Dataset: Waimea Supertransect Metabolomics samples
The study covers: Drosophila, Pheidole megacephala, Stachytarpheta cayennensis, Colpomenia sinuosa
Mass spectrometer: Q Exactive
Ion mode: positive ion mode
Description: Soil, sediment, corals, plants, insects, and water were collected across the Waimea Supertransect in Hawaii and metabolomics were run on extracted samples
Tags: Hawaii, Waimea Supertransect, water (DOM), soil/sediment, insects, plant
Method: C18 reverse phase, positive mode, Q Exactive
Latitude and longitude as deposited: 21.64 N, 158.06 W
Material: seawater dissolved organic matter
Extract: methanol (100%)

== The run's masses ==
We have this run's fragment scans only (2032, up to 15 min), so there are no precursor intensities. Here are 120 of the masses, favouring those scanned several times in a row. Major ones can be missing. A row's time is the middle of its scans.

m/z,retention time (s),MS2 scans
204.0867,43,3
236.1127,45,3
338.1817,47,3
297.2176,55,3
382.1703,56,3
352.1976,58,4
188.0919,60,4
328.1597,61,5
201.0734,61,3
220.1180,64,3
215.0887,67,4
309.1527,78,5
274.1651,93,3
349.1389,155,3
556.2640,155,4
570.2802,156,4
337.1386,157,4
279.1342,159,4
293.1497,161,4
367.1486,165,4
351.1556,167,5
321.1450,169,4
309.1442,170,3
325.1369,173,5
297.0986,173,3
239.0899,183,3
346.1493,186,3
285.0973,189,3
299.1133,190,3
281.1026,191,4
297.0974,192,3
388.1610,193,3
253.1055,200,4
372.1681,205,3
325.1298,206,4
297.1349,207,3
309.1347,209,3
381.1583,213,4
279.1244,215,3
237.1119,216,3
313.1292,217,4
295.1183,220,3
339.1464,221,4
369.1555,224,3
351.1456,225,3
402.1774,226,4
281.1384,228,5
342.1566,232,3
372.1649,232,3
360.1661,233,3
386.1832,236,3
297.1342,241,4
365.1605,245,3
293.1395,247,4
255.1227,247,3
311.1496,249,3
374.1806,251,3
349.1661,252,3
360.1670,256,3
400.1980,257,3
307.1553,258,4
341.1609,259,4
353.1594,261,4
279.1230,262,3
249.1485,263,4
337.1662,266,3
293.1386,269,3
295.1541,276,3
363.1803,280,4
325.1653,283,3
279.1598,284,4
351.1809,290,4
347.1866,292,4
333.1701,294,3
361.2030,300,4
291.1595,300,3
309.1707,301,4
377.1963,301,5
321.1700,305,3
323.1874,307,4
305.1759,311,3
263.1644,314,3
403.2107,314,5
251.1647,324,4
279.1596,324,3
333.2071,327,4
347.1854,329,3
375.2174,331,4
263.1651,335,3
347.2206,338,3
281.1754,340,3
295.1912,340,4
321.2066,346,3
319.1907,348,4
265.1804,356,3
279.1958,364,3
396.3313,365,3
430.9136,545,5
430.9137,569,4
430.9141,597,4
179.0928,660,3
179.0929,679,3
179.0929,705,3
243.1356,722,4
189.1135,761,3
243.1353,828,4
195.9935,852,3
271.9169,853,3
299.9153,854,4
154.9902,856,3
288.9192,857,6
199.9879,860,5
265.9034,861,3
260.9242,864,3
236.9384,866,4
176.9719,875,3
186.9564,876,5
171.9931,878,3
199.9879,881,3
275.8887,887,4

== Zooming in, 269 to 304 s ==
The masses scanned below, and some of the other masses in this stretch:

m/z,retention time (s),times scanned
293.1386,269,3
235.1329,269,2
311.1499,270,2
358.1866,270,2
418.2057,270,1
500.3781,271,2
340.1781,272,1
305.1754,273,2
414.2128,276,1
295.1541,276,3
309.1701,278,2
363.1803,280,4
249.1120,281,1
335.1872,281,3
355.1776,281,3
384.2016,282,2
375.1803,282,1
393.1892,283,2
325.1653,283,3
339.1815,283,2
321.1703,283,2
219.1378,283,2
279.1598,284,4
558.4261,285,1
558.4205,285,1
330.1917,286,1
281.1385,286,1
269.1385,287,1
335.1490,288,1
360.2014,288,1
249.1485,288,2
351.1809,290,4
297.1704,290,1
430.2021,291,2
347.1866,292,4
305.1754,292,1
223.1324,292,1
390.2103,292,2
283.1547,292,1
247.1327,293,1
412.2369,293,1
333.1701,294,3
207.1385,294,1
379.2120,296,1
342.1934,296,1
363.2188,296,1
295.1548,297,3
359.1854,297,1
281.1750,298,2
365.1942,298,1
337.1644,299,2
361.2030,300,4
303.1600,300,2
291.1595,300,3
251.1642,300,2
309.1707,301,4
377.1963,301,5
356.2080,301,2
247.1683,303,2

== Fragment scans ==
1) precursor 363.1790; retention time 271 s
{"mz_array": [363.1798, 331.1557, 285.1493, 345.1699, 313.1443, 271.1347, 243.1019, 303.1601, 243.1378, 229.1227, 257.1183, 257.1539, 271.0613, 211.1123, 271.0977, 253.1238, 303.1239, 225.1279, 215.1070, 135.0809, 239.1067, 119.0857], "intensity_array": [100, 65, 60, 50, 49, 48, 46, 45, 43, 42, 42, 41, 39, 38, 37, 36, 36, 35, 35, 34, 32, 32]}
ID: C20H27O6+; most likely C20H26O6 as [M+H]+. No structure assigned.
Assigned peaks:
363.1798 C20H27O6+ precursor
345.1699 C20H25O5+
331.1557 C19H23O5+
313.1443 C19H21O4+
303.1601 C18H23O4+
303.1239 C17H19O5+
285.1493 C18H21O3+
271.1347 C17H19O3+
257.1539 C17H21O2+
257.1183 C16H17O3+
253.1238 C17H17O2+
243.1378 C16H19O2+
243.1019 C15H15O3+
229.1227 C15H17O2+
225.1279 C16H17O+
215.1070 C14H15O2+
211.1123 C15H15O+
135.0809 C9H11O+
119.0857 C9H11+

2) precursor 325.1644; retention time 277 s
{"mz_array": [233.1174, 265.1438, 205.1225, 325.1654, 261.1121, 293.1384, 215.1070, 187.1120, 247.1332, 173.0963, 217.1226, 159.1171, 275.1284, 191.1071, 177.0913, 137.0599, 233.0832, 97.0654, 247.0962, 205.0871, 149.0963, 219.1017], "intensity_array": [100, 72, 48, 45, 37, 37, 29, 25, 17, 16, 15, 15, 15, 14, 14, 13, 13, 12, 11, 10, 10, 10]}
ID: C17H25O6+; most likely C17H24O6 as [M+H]+. No structure assigned.
Assigned peaks:
325.1654 C17H25O6+ precursor
293.1384 C16H21O5+
275.1284 C16H19O4+
265.1438 C15H21O4+
261.1121 C15H17O4+
247.1332 C15H19O3+
233.1174 C14H17O3+
219.1017 C13H15O3+
217.1226 C14H17O2+
215.1070 C14H15O2+
205.1225 C13H17O2+
205.0871 C12H13O3+
191.1071 C12H15O2+
187.1120 C13H15O+
177.0913 C11H13O2+
173.0963 C12H13O+
159.1171 C12H15+
149.0963 C10H13O+
137.0599 C8H9O2+
97.0654 C6H9O+

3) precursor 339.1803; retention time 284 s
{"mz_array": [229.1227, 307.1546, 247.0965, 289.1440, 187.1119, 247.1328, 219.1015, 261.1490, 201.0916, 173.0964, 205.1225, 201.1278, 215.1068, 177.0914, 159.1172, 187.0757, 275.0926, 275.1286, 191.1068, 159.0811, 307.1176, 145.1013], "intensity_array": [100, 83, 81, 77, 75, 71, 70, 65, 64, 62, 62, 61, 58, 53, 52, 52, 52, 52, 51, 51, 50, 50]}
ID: C18H27O6+; most likely C18H26O6 as [M+H]+. No structure assigned.
Assigned peaks:
307.1546 C17H23O5+
289.1440 C17H21O4+
275.1286 C16H19O4+
261.1490 C16H21O3+
247.1328 C15H19O3+
229.1227 C15H17O2+
219.1015 C13H15O3+
205.1225 C13H17O2+
201.1278 C14H17O+
191.1068 C12H15O2+
187.1119 C13H15O+
177.0914 C11H13O2+
173.0964 C12H13O+
159.1172 C12H15+
159.0811 C11H11O+
145.1013 C11H13+

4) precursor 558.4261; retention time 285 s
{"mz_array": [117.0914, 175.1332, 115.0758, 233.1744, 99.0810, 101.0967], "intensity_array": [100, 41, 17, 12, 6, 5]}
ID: Low-mass fragments fit 101.0967 C6H13O+, 99.0810 C6H11O+. Candidate ion formulas, none certain: C33H56N3O4+ 0.33. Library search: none.

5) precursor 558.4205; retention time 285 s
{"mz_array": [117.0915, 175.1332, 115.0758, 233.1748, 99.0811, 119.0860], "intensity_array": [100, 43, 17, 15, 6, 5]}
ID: Tentatively PPG (9), CC(O)COC(C)COC(C)COC(C)COC(C)COC(C)COC(C)COC(C)COC(C)CO (C27H56O10, [M+NH4]+).
Chance of each structure for C27H56O10 [M+NH4]+:
PPG (9), CC(O)COC(C)COC(C)COC(C)COC(C)COC(C)COC(C)COC(C)COC(C)CO (53%)
not listed (47%)
Assigned peaks:
233.1748 C12H25O4+
175.1332 C9H19O3+
119.0860 C9H11+
117.0915 C6H13O2+
115.0758 C6H11O2+
99.0811 C6H11O+

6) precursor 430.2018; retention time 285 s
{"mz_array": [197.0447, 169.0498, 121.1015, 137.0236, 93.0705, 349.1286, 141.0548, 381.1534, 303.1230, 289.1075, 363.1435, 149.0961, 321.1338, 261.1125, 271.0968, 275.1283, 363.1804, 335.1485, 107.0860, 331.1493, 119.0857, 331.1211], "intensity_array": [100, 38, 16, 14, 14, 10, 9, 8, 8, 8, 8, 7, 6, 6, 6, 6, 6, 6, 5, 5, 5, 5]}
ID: Reads as calcium adduct ion (CaC15H38N2O7S+).

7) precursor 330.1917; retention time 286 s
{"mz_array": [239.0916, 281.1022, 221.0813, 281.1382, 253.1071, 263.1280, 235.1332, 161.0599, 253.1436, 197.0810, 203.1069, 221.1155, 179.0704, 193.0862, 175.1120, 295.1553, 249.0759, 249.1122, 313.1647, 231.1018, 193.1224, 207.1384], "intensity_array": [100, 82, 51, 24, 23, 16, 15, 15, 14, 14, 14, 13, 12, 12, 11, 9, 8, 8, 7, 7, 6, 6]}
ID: C16H28NO6+; most likely C16H24O6 as [M+NH4]+. No structure assigned. Much of the strong signal is not assigned to this ion.

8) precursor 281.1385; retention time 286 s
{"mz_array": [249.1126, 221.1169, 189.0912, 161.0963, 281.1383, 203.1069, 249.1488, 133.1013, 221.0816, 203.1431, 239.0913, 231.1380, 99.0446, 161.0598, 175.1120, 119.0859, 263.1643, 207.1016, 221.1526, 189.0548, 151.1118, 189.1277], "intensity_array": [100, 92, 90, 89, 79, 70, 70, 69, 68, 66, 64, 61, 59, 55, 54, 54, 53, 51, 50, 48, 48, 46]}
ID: C15H21O5+; most likely C15H20O5 as [M+H]+. No structure assigned.
Chance of each structure for C15H20O5 [M+H]+:
COC(=O)C1=CC(=O)C(OC)(OC)C2CC(C)=CCC12 (5%)
COC(=O)C1=CC(=O)C(OC)(OC)C2CC=C(C)CC12 (4%)
C=C(C)C1CC2C=C(C(=O)OC)C1C(=O)C2(OC)OC (3%)
not listed (88%)
Assigned peaks:
281.1383 C15H21O5+ precursor
249.1126 C14H17O4+
239.0913 C12H15O5+
221.0816 C12H13O4+
207.1016 C12H15O3+
203.1431 C14H19O+
203.1069 C13H15O2+
189.1277 C13H17O+
189.0912 C12H13O2+
175.1120 C12H15O+
161.0963 C11H13O+
161.0598 C10H9O2+
151.1118 C10H15O+
133.1013 C10H13+
119.0859 C9H11+
99.0446 C5H7O2+

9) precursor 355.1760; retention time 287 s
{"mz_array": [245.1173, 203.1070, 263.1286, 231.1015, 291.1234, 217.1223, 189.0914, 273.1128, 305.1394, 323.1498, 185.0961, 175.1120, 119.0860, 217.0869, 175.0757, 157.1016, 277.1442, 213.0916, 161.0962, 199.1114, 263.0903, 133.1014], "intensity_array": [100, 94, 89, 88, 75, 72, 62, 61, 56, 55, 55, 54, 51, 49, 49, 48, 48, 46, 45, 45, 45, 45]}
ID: Ion formula probably C18H27O7+. This ion alone may not settle the call.
Assigned peaks:
323.1498 C17H23O6+
305.1394 C17H21O5+
291.1234 C16H19O5+
277.1442 C16H21O4+
273.1128 C16H17O4+
263.1286 C15H19O4+
245.1173 C15H17O3+
217.1223 C14H17O2+
203.1070 C13H15O2+
189.0914 C12H13O2+
185.0961 C13H13O+
175.1120 C12H15O+
175.0757 C11H11O2+
161.0962 C11H13O+
157.1016 C12H13+
133.1014 C10H13+
119.0860 C9H11+

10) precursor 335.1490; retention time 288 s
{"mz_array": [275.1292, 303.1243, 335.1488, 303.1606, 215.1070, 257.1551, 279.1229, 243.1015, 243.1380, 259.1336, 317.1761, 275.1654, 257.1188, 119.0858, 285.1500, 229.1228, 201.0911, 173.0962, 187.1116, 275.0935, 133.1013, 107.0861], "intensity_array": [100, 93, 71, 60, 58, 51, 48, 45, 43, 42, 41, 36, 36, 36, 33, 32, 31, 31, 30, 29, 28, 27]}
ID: Likely metal adduct ion.

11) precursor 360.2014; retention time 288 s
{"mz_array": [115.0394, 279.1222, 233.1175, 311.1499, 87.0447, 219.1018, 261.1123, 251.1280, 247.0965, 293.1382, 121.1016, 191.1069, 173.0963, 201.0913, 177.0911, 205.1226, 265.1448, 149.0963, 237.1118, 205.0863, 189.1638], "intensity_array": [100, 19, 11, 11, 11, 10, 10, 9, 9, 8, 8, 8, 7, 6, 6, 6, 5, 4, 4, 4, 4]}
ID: C17H30NO7+; most likely C17H26O7 as [M+NH4]+. No structure assigned.
Assigned peaks:
311.1499 C16H23O6+
293.1382 C16H21O5+
265.1448 C15H21O4+
261.1123 C15H17O4+
251.1280 C14H19O4+
247.0965 C14H15O4+
233.1175 C14H17O3+
191.1069 C12H15O2+
189.1638 C14H21+
177.0911 C11H13O2+
173.0963 C12H13O+
149.0963 C10H13O+
121.1016 C9H13+
115.0394 C5H7O3+
87.0447 C4H7O2+

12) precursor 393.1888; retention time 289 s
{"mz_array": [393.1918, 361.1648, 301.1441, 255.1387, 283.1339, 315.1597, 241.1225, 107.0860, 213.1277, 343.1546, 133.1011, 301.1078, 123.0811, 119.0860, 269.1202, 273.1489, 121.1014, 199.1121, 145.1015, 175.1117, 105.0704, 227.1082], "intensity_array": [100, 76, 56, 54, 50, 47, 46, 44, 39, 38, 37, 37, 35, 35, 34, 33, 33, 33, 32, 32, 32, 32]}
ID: C21H29O7+; most likely C21H28O7 as [M+H]+. No structure assigned.
Assigned peaks:
393.1918 C21H29O7+ precursor
361.1648 C20H25O6+
343.1546 C20H23O5+
315.1597 C19H23O4+
301.1441 C18H21O4+
283.1339 C18H19O3+
273.1489 C17H21O3+
255.1387 C17H19O2+
241.1225 C16H17O2+
227.1082 C15H15O2+
213.1277 C15H17O+
199.1121 C14H15O+
175.1117 C12H15O+
145.1015 C11H13+
133.1011 C10H13+
123.0811 C8H11O+
121.1014 C9H13+
119.0860 C9H11+
107.0860 C8H11+
105.0704 C8H9+

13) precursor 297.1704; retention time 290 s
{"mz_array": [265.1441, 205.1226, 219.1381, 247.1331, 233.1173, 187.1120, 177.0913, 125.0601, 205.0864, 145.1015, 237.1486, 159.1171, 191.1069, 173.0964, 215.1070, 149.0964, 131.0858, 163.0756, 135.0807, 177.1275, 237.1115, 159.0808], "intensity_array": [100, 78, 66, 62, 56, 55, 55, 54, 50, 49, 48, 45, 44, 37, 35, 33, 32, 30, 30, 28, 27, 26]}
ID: C16H25O5+; most likely C16H24O5 as [M+H]+. No structure assigned.
Assigned peaks:
265.1441 C15H21O4+
247.1331 C15H19O3+
237.1486 C14H21O3+
233.1173 C14H17O3+
219.1381 C14H19O2+
215.1070 C14H15O2+
205.1226 C13H17O2+
191.1069 C12H15O2+
187.1120 C13H15O+
177.1275 C12H17O+
177.0913 C11H13O2+
163.0756 C10H11O2+
159.1171 C12H15+
159.0808 C11H11O+
149.0964 C10H13O+
145.1015 C11H13+
135.0807 C9H11O+
131.0858 C10H11+
125.0601 C7H9O2+

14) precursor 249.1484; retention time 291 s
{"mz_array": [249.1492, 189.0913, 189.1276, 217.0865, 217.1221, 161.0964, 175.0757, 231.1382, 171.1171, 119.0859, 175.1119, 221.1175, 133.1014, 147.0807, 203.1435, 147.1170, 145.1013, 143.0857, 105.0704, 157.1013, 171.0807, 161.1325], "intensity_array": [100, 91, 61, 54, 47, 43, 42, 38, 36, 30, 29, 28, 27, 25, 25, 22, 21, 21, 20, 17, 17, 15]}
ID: C15H21O3+; most likely C15H20O3 as [M+H]+. No structure assigned.
Assigned peaks:
249.1492 C15H21O3+ precursor
231.1382 C15H19O2+
221.1175 C13H17O3+
217.1221 C14H17O2+
203.1435 C14H19O+
189.1276 C13H17O+
189.0913 C12H13O2+
175.1119 C12H15O+
175.0757 C11H11O2+
171.1171 C13H15+
171.0807 C12H11O+
161.1325 C12H17+
161.0964 C11H13O+
157.1013 C12H13+
147.1170 C11H15+
147.0807 C10H11O+
145.1013 C11H13+
143.0857 C11H11+
133.1014 C10H13+
119.0859 C9H11+
105.0704 C8H9+

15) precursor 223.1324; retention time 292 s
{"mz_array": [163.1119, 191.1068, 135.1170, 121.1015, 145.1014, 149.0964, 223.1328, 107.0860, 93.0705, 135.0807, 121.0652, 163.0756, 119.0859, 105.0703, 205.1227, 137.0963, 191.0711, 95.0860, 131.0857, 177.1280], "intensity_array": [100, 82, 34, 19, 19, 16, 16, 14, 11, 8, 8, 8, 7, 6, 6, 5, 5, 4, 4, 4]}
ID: Ion formula C13H19O3+; adduct and structure open. A better scan would help confirm this.
Assigned peaks:
223.1328 C13H19O3+ precursor
205.1227 C13H17O2+
191.1068 C12H15O2+
177.1280 C12H17O+
163.1119 C11H15O+
163.0756 C10H11O2+
149.0964 C10H13O+
145.1014 C11H13+
137.0963 C9H13O+
135.1170 C10H15+
135.0807 C9H11O+
131.0857 C10H11+
121.1015 C9H13+
121.0652 C8H9O+
119.0859 C9H11+
107.0860 C8H11+
105.0703 C8H9+
95.0860 C7H11+
93.0705 C7H9+

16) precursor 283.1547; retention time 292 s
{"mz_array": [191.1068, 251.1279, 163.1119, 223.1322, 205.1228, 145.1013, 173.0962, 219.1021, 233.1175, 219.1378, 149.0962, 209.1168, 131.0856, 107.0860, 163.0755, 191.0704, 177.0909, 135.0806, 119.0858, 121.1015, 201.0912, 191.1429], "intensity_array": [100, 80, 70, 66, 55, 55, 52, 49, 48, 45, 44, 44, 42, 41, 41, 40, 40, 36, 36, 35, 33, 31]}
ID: C15H23O5+; most likely C15H22O5 as [M+H]+. No structure assigned.
Assigned peaks:
251.1279 C14H19O4+
233.1175 C14H17O3+
219.1378 C14H19O2+
219.1021 C13H15O3+
205.1228 C13H17O2+
201.0912 C13H13O2+
191.1429 C13H19O+
191.1068 C12H15O2+
177.0909 C11H13O2+
173.0962 C12H13O+
163.1119 C11H15O+
163.0755 C10H11O2+
149.0962 C10H13O+
145.1013 C11H13+
135.0806 C9H11O+
131.0856 C10H11+
121.1015 C9H13+
119.0858 C9H11+
107.0860 C8H11+

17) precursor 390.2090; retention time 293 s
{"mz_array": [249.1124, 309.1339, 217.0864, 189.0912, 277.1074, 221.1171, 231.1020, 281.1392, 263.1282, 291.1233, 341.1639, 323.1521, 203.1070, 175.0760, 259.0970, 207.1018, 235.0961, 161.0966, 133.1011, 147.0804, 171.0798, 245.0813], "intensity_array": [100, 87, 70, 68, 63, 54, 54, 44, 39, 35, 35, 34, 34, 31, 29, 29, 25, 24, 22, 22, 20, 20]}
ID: Low-mass fragments fit 133.1011 C10H13+. No confident formula. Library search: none.

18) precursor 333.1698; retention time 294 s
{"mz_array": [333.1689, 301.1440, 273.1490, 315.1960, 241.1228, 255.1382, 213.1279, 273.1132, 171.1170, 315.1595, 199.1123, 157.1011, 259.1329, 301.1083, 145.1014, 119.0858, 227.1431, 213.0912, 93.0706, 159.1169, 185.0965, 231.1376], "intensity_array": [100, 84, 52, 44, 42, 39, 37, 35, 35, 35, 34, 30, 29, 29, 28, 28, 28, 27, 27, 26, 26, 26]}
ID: Mass differences fit H2O to 315.1595, CH4O to 301.1440, C2H4O2 to 273.1490, C6H10O5 to 171.1170. Low-mass fragments fit 171.1170 C13H15+, 159.1169 C12H15+, 157.1011 C12H13+, 145.1014 C11H13+, 119.0858 C9H11+, 93.0706 C7H9+. No confident formula. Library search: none.

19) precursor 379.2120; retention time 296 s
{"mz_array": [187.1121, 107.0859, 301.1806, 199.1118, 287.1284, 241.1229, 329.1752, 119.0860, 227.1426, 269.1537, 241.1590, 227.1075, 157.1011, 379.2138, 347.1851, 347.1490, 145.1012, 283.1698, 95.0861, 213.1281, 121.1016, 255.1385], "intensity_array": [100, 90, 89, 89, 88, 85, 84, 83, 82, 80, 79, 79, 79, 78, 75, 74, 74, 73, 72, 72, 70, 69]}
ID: C21H31O6+; most likely C21H30O6 as [M+H]+. No structure assigned.
Assigned peaks:
379.2138 C21H31O6+ precursor
347.1851 C20H27O5+
329.1752 C20H25O4+
301.1806 C19H25O3+
283.1698 C19H23O2+
269.1537 C18H21O2+
241.1590 C17H21O+
213.1281 C15H17O+
199.1118 C14H15O+
187.1121 C13H15O+
157.1011 C12H13+
145.1012 C11H13+
121.1016 C9H13+
119.0860 C9H11+
107.0859 C8H11+
95.0861 C7H11+

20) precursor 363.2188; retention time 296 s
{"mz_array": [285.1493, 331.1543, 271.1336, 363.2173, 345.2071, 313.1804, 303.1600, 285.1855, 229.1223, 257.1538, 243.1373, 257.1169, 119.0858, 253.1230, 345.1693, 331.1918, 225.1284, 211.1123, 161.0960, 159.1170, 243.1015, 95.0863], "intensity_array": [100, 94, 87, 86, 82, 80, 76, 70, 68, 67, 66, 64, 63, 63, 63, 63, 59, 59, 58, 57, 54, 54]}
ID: Reads as calcium adduct ion (CaC18H33N3O2+).

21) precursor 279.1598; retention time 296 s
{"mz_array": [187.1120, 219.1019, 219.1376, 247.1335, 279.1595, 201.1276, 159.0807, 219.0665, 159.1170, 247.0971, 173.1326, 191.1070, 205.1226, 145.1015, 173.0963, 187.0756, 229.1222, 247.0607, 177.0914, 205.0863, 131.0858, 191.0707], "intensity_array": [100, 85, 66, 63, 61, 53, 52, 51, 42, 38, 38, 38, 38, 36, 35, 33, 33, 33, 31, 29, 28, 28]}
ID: Ion formula C16H23O4+; adduct and structure open.
Assigned peaks:
279.1595 C16H23O4+ precursor
247.1335 C15H19O3+
229.1222 C15H17O2+
219.1019 C13H15O3+
205.1226 C13H17O2+
205.0863 C12H13O3+
201.1276 C14H17O+
191.1070 C12H15O2+
191.0707 C11H11O3+
187.1120 C13H15O+
177.0914 C11H13O2+
173.1326 C13H17+
173.0963 C12H13O+
159.1170 C12H15+
159.0807 C11H11O+
145.1015 C11H13+
131.0858 C10H11+

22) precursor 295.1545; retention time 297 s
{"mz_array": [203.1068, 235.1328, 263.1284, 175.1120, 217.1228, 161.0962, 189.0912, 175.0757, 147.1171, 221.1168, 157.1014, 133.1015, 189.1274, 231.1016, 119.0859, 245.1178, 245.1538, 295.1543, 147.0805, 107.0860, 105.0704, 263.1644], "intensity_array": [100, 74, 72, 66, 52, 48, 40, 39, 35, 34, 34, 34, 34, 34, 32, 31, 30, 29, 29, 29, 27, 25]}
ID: Ion formula C16H23O5+; adduct and structure open.
Assigned peaks:
295.1543 C16H23O5+ precursor
263.1284 C15H19O4+
245.1178 C15H17O3+
235.1328 C14H19O3+
231.1016 C14H15O3+
217.1228 C14H17O2+
203.1068 C13H15O2+
189.1274 C13H17O+
189.0912 C12H13O2+
175.1120 C12H15O+
175.0757 C11H11O2+
161.0962 C11H13O+
157.1014 C12H13+
147.1171 C11H15+
147.0805 C10H11O+
133.1015 C10H13+
119.0859 C9H11+
107.0860 C8H11+
105.0704 C8H9+

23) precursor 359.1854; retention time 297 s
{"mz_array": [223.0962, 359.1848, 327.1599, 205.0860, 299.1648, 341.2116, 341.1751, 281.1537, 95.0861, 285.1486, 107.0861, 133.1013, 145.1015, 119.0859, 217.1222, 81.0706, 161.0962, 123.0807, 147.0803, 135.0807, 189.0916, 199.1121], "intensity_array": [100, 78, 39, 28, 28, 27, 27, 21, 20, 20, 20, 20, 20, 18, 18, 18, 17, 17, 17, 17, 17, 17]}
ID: Ion formula C21H27O5+; adduct and structure open.
Chance of each structure:
COC1C23OC2CC2C4=C(CCC2(C)C3=CC2OC21C(C)C)C(=O)OC4 as [M+H]+ (7%)
picrasin B, COC1=C(C)C2CC(=O)OC3CC4C(C)CC(O)C(=O)C4(C)C(C1=O)C32C as [M+H-H2O]+ (5%)
not listed (88%)
Assigned peaks:
359.1848 C21H27O5+ precursor
341.1751 C21H25O4+
327.1599 C20H23O4+
299.1648 C19H23O3+
285.1486 C18H21O3+
281.1537 C19H21O2+
217.1222 C14H17O2+
205.0860 C12H13O3+
199.1121 C14H15O+
189.0916 C12H13O2+
161.0962 C11H13O+
147.0803 C10H11O+
145.1015 C11H13+
135.0807 C9H11O+
133.1013 C10H13+
123.0807 C8H11O+
119.0859 C9H11+
107.0861 C8H11+
95.0861 C7H11+
81.0706 C6H9+

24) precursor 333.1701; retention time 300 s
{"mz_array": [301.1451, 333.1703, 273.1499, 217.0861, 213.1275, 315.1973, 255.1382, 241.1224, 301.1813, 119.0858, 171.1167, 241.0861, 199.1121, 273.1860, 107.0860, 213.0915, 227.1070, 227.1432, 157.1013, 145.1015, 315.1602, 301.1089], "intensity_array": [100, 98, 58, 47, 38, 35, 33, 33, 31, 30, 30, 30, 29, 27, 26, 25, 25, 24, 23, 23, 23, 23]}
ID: Ion formula C19H25O5+; adduct and structure open.
Assigned peaks:
333.1703 C19H25O5+ precursor
315.1602 C19H23O4+
301.1451 C18H21O4+
273.1499 C17H21O3+
255.1382 C17H19O2+
241.1224 C16H17O2+
227.1432 C16H19O+
227.1070 C15H15O2+
217.0861 C13H13O3+
213.1275 C15H17O+
213.0915 C14H13O2+
199.1121 C14H15O+
171.1167 C13H15+
157.1013 C12H13+
145.1015 C11H13+
119.0858 C9H11+
107.0860 C8H11+

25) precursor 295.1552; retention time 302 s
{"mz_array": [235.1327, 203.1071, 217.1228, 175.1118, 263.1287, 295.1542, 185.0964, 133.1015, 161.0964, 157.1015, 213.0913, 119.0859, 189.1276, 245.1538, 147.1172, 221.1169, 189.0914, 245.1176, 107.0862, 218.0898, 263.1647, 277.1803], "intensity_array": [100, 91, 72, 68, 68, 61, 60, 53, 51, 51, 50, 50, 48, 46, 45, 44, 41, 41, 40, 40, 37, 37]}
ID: Ion formula C16H23O5+; adduct and structure open.
Assigned peaks:
295.1542 C16H23O5+ precursor
263.1287 C15H19O4+
245.1176 C15H17O3+
235.1327 C14H19O3+
217.1228 C14H17O2+
213.0913 C14H13O2+
203.1071 C13H15O2+
189.1276 C13H17O+
189.0914 C12H13O2+
185.0964 C13H13O+
175.1118 C12H15O+
161.0964 C11H13O+
157.1015 C12H13+
147.1172 C11H15+
133.1015 C10H13+
119.0859 C9H11+
107.0862 C8H11+

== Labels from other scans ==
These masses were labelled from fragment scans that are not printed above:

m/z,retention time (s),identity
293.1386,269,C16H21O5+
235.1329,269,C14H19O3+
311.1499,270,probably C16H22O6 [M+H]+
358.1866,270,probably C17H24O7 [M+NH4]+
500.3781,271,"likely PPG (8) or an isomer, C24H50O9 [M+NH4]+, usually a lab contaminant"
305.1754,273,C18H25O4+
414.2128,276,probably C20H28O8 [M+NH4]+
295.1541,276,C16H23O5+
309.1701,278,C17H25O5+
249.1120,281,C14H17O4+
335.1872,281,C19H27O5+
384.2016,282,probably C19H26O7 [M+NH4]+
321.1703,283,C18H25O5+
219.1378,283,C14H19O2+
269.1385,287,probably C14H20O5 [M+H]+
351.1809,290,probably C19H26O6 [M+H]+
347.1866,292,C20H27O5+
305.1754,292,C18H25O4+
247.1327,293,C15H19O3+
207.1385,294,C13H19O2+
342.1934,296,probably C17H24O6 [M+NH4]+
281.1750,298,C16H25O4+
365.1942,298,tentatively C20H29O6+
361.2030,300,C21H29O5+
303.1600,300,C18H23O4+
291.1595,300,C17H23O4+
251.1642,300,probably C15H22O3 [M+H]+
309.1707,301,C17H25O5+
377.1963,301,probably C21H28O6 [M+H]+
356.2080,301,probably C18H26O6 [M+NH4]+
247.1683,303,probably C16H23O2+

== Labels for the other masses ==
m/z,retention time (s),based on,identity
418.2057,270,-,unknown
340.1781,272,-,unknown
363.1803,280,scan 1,probably C20H26O6 [M+H]+
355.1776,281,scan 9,tentatively C18H27O7+
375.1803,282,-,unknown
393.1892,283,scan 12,probably C21H28O7 [M+H]+
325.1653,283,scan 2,probably C17H24O6 [M+H]+
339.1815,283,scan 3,probably C18H26O6 [M+H]+
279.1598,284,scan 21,C16H23O4+
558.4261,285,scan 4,unknown
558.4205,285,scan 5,"tentatively PPG (9), C27H56O10 [M+NH4]+, usually a lab contaminant"
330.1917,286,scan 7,probably C16H24O6 [M+NH4]+ (the spectrum may be mixed)
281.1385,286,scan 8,probably C15H20O5 [M+H]+
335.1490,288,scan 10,probably a metal adduct ion
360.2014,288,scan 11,probably C17H26O7 [M+NH4]+
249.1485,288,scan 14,probably C15H20O3 [M+H]+
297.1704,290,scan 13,probably C16H24O5 [M+H]+
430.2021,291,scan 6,probably a calcium adduct ion
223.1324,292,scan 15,probably C13H19O3+
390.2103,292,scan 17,unknown
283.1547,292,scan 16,probably C15H22O5 [M+H]+
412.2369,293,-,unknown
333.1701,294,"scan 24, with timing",probably [M+H-H2O]+ of the molecule that gives 351.1809 (C19H26O6)
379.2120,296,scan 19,probably C21H30O6 [M+H]+
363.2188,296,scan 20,probably a calcium adduct ion
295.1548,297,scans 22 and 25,C16H23O5+
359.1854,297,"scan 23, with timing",probably [M+H-H2O]+ of the molecule that gives 377.1963 (C21H28O6)
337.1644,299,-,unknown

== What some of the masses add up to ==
- At 290 s, 2 masses probably come from one molecule, C19H26O6: 351.1809 [M+H]+ and 333.1701 [M+H-H2O]+.
- At 301 s, 2 masses probably come from one molecule, C21H28O6: 377.1963 [M+H]+ and 359.1854 [M+H-H2O]+.